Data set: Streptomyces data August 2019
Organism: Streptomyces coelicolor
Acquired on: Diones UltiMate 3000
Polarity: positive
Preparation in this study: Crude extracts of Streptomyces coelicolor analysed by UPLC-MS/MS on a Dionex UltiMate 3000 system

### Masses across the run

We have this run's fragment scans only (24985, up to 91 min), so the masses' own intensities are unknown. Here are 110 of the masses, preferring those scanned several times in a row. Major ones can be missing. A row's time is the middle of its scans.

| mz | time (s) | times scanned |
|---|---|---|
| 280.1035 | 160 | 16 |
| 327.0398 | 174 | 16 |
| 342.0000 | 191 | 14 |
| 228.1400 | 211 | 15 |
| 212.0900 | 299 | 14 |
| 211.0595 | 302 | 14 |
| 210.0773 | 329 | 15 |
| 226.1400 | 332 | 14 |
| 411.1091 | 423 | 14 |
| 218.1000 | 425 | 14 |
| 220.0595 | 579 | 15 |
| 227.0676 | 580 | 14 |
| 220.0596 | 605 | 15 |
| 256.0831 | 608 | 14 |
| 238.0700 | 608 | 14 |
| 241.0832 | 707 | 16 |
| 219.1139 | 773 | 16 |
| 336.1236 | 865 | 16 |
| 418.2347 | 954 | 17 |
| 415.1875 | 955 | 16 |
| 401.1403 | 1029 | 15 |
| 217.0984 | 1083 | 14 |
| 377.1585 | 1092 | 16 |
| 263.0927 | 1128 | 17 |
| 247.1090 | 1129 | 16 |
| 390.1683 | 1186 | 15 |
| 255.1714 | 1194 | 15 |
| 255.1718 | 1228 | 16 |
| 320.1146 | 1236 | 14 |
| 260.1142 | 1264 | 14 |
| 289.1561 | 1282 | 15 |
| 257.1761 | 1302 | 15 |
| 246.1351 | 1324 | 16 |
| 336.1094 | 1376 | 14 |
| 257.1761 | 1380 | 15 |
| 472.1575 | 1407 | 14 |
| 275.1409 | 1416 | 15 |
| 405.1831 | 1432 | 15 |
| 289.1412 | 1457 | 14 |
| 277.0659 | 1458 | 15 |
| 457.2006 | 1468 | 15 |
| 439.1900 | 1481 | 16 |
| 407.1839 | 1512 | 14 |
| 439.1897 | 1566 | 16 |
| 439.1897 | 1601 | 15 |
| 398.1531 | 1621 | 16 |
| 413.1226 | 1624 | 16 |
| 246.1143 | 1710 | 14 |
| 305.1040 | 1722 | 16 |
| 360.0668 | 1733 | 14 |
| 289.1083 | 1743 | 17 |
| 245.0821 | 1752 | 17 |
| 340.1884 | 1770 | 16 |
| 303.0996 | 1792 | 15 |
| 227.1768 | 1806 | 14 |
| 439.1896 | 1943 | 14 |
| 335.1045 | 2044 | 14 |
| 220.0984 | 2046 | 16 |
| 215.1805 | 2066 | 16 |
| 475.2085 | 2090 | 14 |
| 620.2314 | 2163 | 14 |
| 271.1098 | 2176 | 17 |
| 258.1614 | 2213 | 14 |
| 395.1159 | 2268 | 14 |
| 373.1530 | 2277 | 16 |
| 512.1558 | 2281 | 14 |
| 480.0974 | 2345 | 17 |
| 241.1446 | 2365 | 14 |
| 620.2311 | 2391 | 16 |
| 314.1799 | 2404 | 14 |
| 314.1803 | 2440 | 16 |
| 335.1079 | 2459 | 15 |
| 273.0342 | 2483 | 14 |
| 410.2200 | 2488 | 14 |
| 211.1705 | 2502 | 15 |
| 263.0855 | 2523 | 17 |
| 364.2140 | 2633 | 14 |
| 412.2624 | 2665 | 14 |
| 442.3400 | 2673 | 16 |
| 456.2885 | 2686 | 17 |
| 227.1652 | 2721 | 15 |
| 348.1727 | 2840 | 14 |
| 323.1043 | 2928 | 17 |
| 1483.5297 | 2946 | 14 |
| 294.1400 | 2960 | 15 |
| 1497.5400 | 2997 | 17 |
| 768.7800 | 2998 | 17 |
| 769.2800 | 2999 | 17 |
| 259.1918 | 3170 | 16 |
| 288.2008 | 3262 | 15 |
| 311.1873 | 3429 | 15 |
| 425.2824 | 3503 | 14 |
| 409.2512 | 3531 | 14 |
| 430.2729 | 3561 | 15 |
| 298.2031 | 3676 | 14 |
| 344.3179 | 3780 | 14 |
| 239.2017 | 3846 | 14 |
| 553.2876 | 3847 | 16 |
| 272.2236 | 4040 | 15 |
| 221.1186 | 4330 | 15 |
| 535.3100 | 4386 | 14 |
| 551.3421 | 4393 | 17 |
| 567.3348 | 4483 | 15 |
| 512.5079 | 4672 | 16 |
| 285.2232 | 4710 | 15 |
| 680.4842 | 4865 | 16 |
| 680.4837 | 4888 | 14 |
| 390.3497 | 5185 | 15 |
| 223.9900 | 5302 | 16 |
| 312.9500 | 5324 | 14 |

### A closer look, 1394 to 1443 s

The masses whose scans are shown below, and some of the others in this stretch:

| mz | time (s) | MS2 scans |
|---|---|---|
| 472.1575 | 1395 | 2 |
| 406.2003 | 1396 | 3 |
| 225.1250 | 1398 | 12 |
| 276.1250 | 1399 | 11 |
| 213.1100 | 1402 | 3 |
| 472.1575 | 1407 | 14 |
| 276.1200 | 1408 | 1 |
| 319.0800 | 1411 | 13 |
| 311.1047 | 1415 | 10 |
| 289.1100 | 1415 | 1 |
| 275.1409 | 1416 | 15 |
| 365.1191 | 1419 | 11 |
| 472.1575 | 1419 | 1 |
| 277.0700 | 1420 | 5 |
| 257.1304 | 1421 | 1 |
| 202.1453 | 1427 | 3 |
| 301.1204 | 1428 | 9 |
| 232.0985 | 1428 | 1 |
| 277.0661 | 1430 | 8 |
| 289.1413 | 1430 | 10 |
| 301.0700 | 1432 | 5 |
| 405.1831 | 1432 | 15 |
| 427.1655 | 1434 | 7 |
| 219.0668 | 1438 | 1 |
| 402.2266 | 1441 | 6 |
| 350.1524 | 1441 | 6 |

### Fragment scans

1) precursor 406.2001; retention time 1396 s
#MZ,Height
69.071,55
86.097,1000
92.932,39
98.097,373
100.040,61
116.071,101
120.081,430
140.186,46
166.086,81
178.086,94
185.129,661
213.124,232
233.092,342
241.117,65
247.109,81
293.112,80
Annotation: Ion formula probably C20H28N3O6+.
Peak assignments: 247.109: C13H15N2O3+ (C7H13NO3 lost) | 233.092: C12H13N2O3+ (C8H15NO3 lost) | 213.124: C10H17N2O3+ (C10H11NO3 lost) | 185.129: C9H17N2O2+ | 178.086: C10H12NO2+ | 166.086: C9H12NO2+ | 120.081: C8H10N+ | 116.071: C5H10NO2+ | 100.040: C4H6NO2+ | 98.097: C6H12N+ | 86.097: C5H12N+ | 69.071: C5H9+

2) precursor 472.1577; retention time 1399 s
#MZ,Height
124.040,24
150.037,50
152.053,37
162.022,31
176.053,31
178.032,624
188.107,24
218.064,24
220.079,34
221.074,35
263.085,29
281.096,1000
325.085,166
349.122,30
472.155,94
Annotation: Ion formula probably C23H26N3O6S+.
Peak assignments: 472.155: C23H26N3O6S+ precursor | 178.032: C9H8NOS+ | 150.037: C8H8NS+

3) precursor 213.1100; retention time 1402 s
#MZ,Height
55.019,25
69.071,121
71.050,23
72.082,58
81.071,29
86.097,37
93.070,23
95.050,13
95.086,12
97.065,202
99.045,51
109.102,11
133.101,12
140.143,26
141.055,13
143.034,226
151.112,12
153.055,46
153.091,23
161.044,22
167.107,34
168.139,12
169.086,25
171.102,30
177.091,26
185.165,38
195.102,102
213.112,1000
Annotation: Low-mass fragments fit 71.050 C4H7O+, 69.071 C5H9+.

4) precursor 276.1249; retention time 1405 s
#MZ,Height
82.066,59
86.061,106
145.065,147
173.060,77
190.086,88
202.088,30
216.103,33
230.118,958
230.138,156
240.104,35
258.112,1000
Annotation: Ion C15H18NO4+, likely [M+H]+ of C15H17NO4; structure open.
Peak assignments: 258.112: C15H16NO3+ (H2O lost) | 230.118: C14H16NO2+ (CH2O2 lost) | 190.086: C11H12NO2+ (C4H6O2 lost) | 173.060: C11H9O2+ (C4H9NO2 lost) | 145.065: C10H9O+ (C5H9NO3 lost) | 86.061: C4H8NO+ (C11H10O3 lost) | 82.066: C5H8N+ (C10H10O4 lost)

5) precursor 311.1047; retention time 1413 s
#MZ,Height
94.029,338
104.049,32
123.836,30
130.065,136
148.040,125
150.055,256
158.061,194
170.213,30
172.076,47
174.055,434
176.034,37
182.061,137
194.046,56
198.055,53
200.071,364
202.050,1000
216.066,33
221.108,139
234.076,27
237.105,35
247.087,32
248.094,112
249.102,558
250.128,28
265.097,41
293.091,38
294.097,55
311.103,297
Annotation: Ion C17H15N2O4+, likely [M+H]+ of C17H14N2O4; structure open.
Peak assignments: 311.103: C17H15N2O4+ precursor | 265.097: C16H13N2O2+ (CH2O2 lost) | 249.102: C16H13N2O+ (CH2O3 lost) | 248.094: C16H12N2O+• | 221.108: C15H13N2+ (C2H2O4 lost) | 202.050: C11H8NO3+ (C6H7NO lost) | 200.071: C12H10NO2+ (C5H5NO2 lost) | 198.055: C12H8NO2+ (C5H7NO2 lost) | 194.046: C9H8NO4+ (C8H7N lost) | 182.061: C12H8NO+ (C5H7NO3 lost) | 174.055: C10H8NO2+ (C7H7NO2 lost) | 172.076: C11H10NO+ (C6H5NO3 lost) | 158.061: C10H8NO+ (C7H7NO3 lost) | 150.055: C8H8NO2+ (C9H7NO2 lost) | 148.040: C8H6NO2+ (C9H9NO2 lost) | 130.065: C9H8N+ (C8H7NO4 lost) | 94.029: C5H4NO+

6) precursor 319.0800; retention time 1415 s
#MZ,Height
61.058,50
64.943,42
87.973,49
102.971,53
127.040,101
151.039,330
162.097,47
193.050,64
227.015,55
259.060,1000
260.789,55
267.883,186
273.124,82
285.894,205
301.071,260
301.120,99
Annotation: Formula candidates: C9H20O10P+ 0.77; C11H20KO8+ 0.22. If right, neutral C9H19O10P, [M+H]+. Under C9H20O10P+: peaks explained: 301.071 C9H18O9P+, 259.060 C7H16O8P+, 151.039 C8H7O3+, 127.040 C6H7O3+.

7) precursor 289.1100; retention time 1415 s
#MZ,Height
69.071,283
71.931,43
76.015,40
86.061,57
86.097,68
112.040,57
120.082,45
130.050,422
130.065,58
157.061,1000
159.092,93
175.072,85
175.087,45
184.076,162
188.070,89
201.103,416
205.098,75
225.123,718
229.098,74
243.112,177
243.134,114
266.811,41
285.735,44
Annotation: Low-mass fragments fit 159.092 C10H11N2+, 130.065 C9H8N+, 86.097 C5H12N+, 69.071 C5H9+.

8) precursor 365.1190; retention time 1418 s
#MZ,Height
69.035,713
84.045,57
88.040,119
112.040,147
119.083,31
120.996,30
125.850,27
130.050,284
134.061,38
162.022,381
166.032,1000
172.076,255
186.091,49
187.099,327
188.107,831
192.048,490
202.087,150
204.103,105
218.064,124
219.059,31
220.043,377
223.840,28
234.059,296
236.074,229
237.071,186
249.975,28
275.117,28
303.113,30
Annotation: Ion formula probably C17H21N2O5S+. Class: Carboxylic acids and derivatives.
Peak assignments: 237.071: C11H13N2O2S+ (C6H8O3 lost) | 236.074: C12H14NO2S+ (C5H7NO3 lost) | 234.059: C12H12NO2S+ (C5H9NO3 lost) | 220.043: C11H10NO2S+ (C6H11NO3 lost) | 218.064: C12H12NOS+ (C5H9NO4 lost) | 204.103: C12H14NO2+ (C5H7NO3S lost) | 202.087: C12H12NO2+ (C5H9NO3S lost) | 192.048: C10H10NOS+ (C7H11NO4 lost) | 188.107: C12H14NO+ (C5H7NO4S lost) | 187.099: C12H13NO+• | 186.091: C12H12NO+ (C5H9NO4S lost) | 172.076: C11H10NO+ (C6H11NO4S lost) | 166.032: C8H8NOS+ (C9H13NO4 lost) | 162.022: C5H8NO3S+ | 130.050: C5H8NO3+ | 112.040: C5H6NO2+ | 88.040: C3H6NO2+ | 84.045: C4H6NO+ | 69.035: C4H5O+

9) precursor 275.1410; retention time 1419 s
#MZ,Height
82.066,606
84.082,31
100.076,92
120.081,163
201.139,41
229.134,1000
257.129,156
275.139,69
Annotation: Ion C15H19N2O3+, likely [M+H]+ of C15H18N2O3; structure open. Class: Carboxylic acids and derivatives.
Peak assignments: 275.139: C15H19N2O3+ precursor | 257.129: C15H17N2O2+ (H2O lost) | 229.134: C14H17N2O+ (CH2O2 lost) | 201.139: C13H17N2+ (C2H2O3 lost) | 120.081: C8H10N+ (C7H9NO3 lost) | 100.076: C5H10NO+ (C10H9NO2 lost) | 82.066: C5H8N+ (C10H11NO3 lost)

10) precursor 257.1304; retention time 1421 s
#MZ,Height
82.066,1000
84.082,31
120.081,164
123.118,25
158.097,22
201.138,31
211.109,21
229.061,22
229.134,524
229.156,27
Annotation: Composition C15H17N2O2+; not identified further. Class: Carboxylic acids and derivatives.
Peak assignments: 229.134: C14H17N2O+ (CO lost) | 120.081: C8H10N+ (C7H7NO2 lost) | 82.066: C5H8N+ (C10H9NO2 lost)

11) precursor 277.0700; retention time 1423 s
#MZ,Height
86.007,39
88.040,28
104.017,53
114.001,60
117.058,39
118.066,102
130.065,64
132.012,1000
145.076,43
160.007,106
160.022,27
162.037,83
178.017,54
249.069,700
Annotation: Low-mass fragments fit 130.065 C9H8N+, 118.066 C8H8N+.

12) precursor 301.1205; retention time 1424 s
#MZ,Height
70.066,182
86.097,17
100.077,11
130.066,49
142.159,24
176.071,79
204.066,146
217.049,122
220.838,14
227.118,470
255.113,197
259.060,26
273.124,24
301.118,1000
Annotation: Composition C16H17N2O4+; not identified further.
Peak assignments: 301.118: C16H17N2O4+ precursor | 273.124: C15H17N2O3+ (CO lost) | 255.113: C15H15N2O2+ (CH2O2 lost) | 227.118: C14H15N2O+ (C2H2O3 lost) | 204.066: C11H10NO3+ (C5H7NO lost) | 176.071: C10H10NO2+ (C6H7NO2 lost) | 130.066: C9H8N+ (C7H9NO4 lost) | 70.066: C4H8N+

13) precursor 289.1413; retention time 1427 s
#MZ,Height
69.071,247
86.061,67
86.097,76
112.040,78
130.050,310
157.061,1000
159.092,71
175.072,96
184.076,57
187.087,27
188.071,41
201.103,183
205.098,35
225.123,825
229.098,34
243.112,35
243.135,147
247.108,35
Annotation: Ion C12H21N2O6+, likely [M+H]+ of C12H20N2O6; structure open. Class: Carboxylic acids and derivatives.
Peak assignments: 243.135: C11H19N2O4+ (CH2O2 lost) | 225.123: C11H17N2O3+ (CH2O2 + H2O lost) | 188.071: C11H10NO2+ | 175.072: C6H11N2O4+ (C6H10O2 lost) | 159.092: C10H11N2+ | 157.061: C6H9N2O3+ (C6H12O3 lost) | 130.050: C5H8NO3+ (C7H13NO3 lost) | 112.040: C5H6NO2+ (C7H15NO4 lost) | 86.097: C5H12N+ | 86.061: C4H8NO+ | 69.071: C5H9+

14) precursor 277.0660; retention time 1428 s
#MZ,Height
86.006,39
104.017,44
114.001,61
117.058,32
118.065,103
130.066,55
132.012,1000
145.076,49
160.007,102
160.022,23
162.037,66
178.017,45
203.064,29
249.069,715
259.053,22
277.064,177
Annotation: Ion C13H13N2O3S+, likely [M+H]+ of C13H12N2O3S; structure open.
Peak assignments: 277.064: C13H13N2O3S+ precursor | 249.069: C12H13N2O2S+ (CO lost) | 162.037: C9H8NS+ (C4H5NO3 lost) | 160.007: C5H6NO3S+ (C8H7N lost) | 145.076: C9H9N2+ (C4H4O3S lost) | 132.012: C4H6NO2S+ (C9H7NO lost) | 130.066: C9H8N+ (C4H5NO3S lost) | 118.065: C8H8N+ (C5H5NO3S lost) | 114.001: C4H4NOS+ (C9H9NO2 lost) | 104.017: C3H6NOS+ (C10H7NO2 lost)
Possible structures for C13H12N2O3S [M+H]+ (probability): O=C(O)C1CSC(c2c[nH]c3ccccc23)C(=O)N1 (in silico), p=9% | O=C(O)C1CSC(=O)C(c2c[nH]c3ccccc23)N1 (in silico), p=4% | other, p=87%

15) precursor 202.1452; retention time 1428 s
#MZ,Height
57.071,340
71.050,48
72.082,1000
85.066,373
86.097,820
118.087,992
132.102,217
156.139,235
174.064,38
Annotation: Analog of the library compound (CCCC(NC(=O)CC)C(=O)O); mass difference +28.0313, +C2H4. (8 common, 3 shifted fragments) Likely C10H19NO3, observed as [M+H]+. The link is tentative.
Peak assignments: 156.139: C9H18NO+ (CH2O2 lost) | 132.102: C6H14NO2+ (C4H6O lost) | 118.087: C5H12NO2+ (C5H8O lost) | 86.097: C5H12N+ (C5H8O3 lost) | 85.066: C5H9O+ (C5H11NO2 lost) | 72.082: C4H10N+ (C6H10O3 lost) | 71.050: C4H7O+ (C6H13NO2 lost) | 57.071: C4H9+ (C6H11NO3 lost)

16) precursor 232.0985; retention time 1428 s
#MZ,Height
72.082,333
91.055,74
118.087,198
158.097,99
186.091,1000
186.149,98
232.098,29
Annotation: Composition C13H14NO3+; not identified further.
Peak assignments: 232.098: C13H14NO3+ precursor | 186.091: C12H12NO+ (CH2O2 lost) | 158.097: C11H12N+ (C2H2O3 lost) | 91.055: C7H7+ (C6H7NO3 lost)

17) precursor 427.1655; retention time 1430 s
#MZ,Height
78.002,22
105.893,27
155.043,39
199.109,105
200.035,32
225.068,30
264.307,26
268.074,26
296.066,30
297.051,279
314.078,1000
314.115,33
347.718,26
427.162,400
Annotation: Ion C16H28N4NaO6S+, likely [M+Na]+ of C16H28N4O6S; structure open. Class: Polypeptides. This ion alone may not settle the call.
Peak assignments: 427.162: C16H28N4NaO6S+ precursor | 314.078: C10H17N3NaO5S+ (C6H11NO lost) | 297.051: C10H14N2NaO5S+ (C6H14N2O lost) | 199.109: C9H15N2O3+

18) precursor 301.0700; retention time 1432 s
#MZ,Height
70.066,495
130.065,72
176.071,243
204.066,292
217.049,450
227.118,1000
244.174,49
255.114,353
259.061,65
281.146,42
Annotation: Low-mass fragments fit 130.065 C9H8N+, 70.066 C4H8N+.

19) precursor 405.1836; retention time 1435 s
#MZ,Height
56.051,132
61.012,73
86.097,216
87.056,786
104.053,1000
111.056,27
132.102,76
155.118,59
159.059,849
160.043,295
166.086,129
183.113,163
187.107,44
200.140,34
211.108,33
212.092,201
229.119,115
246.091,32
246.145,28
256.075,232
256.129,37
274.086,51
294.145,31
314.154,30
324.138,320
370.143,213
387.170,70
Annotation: Appears at about the same time as scan 17, and together they fit one molecule, C16H28N4O6S, as [M+Na]+ there and [M+H]+ here. So this ion is probably C16H29N4O6S+.
Peak assignments: 387.170: C16H27N4O5S+ (H2O lost) | 370.143: C16H24N3O5S+ (H2O + NH3 lost) | 324.138: C15H22N3O3S+ | 274.086: C10H16N3O4S+ (C6H13NO2 lost) | 256.075: C10H14N3O3S+ (C6H15NO3 lost) | 229.119: C10H17N2O4+ (C6H12N2O2S lost) | 212.092: C10H14NO4+ (C6H15N3O2S lost) | 187.107: C8H15N2O3+ | 183.113: C9H15N2O2+ | 166.086: C9H12NO2+ | 160.043: C6H10NO2S+ | 159.059: C6H11N2OS+ | 155.118: C8H15N2O+ | 132.102: C6H14NO2+ | 104.053: C4H10NS+ | 87.056: C3H7N2O+ | 86.097: C5H12N+ | 61.012: C2H5S+ | 56.051: C3H6N+
Possible structures for C16H28N4O6S [M+H]+ (probability): CSCCC(NC=O)C(=O)NC(CC(N)=O)C(=O)NC(CC(C)C)C(=O)O (in silico), p=9% | CCC(C)C(NC(=O)C(CC(N)=O)NC(=O)C(CCSC)NC=O)C(=O)O (in silico), p=3% | other, p=88%

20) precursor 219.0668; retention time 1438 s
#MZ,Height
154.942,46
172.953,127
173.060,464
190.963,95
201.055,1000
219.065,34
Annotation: Ion C12H11O4+, likely [M+H]+ of C12H10O4; structure open.
Peak assignments: 219.065: C12H11O4+ precursor | 201.055: C12H9O3+ (H2O lost) | 173.060: C11H9O2+ (CH2O2 lost)
Possible structures for C12H10O4 [M+H]+ (probability): CC(=O)c1c(O)ccc2c(C)cc(=O)oc12, p=21% | other, p=79%

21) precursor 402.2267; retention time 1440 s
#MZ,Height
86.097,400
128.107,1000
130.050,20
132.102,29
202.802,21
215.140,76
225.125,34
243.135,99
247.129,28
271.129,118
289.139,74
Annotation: Ion formula probably C18H32N3O7+.
Peak assignments: 289.139: C12H21N2O6+ (C6H11NO lost) | 271.129: C12H19N2O5+ (C6H13NO2 lost) | 243.135: C11H19N2O4+ (C7H13NO3 lost) | 215.140: C10H19N2O3+ (C8H13NO4 lost) | 128.107: C7H14NO+ | 86.097: C5H12N+

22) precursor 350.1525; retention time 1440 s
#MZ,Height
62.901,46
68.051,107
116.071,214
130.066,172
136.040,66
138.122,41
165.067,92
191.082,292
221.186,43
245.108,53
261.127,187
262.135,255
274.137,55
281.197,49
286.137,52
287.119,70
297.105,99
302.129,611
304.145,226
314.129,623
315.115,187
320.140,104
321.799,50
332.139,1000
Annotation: Ion C20H20N3O3+, likely [M+H]+ of C20H19N3O3; structure open.
Peak assignments: 332.139: C20H18N3O2+ (H2O lost) | 320.140: C19H18N3O2+ (CH2O lost) | 315.115: C20H15N2O2+ (H2O + NH3 lost) | 314.129: C20H16N3O+ (2 H2O lost) | 304.145: C19H18N3O+ (CH2O2 lost) | 302.129: C19H16N3O+ (CH4O2 lost) | 297.105: C20H13N2O+ (2 H2O + NH3 lost) | 287.119: C19H15N2O+ (CH5NO2 lost) | 262.135: C17H16N3+ (C3H4O3 lost) | 261.127: C19H17O+ (CH3N3O2 lost) | 245.108: C17H13N2+ (C3H7NO3 lost) | 191.082: C10H11N2O2+ (C10H9NO lost) | 165.067: C8H9N2O2+ (C12H11NO lost) | 136.040: C7H6NO2+ | 130.066: C9H8N+ | 116.071: C5H10NO2+ | 68.051: C4H6N+

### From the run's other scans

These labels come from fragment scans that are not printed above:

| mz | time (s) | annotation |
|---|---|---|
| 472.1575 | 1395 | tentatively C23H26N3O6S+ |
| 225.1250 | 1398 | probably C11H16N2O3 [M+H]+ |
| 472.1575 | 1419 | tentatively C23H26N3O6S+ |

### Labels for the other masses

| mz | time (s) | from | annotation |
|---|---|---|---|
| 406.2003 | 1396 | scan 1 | tentatively C20H28N3O6+ |
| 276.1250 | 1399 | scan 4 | probably C15H17NO4 [M+H]+ |
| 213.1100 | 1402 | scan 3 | unlabelled |
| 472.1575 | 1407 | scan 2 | tentatively C23H26N3O6S+ |
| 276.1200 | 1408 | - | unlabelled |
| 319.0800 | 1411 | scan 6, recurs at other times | unlabelled (perhaps background, or a peak's tail) |
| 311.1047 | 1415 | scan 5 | probably C17H14N2O4 [M+H]+ |
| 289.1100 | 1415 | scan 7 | unlabelled |
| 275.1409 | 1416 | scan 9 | probably C15H18N2O3 [M+H]+ |
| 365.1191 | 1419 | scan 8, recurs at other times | tentatively C17H21N2O5S+ (perhaps background, or a peak's tail) |
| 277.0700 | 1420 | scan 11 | unlabelled |
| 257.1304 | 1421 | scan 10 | C15H17N2O2+ |
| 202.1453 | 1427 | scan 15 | probably C10H19NO3 [M+H]+ |
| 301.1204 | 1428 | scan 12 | C16H17N2O4+ |
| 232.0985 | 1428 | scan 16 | C13H14NO3+ |
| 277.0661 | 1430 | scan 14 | probably C13H12N2O3S [M+H]+ |
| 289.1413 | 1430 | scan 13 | probably C12H20N2O6 [M+H]+ |
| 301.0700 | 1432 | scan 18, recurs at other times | unlabelled (perhaps background, or a peak's tail) |
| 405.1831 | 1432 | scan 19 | probably C16H28N4O6S [M+H]+ |
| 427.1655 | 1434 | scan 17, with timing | probably [M+Na]+ of the molecule that gives 405.1831 (C16H28N4O6S) |
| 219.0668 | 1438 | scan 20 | probably C12H10O4 [M+H]+ |
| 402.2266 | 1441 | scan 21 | tentatively C18H32N3O7+ |
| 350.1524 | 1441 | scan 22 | probably C20H19N3O3 [M+H]+ |

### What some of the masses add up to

- At 1432 s, 2 masses probably come from one molecule, C16H28N4O6S: 405.1831 [M+H]+ and 427.1655 [M+Na]+.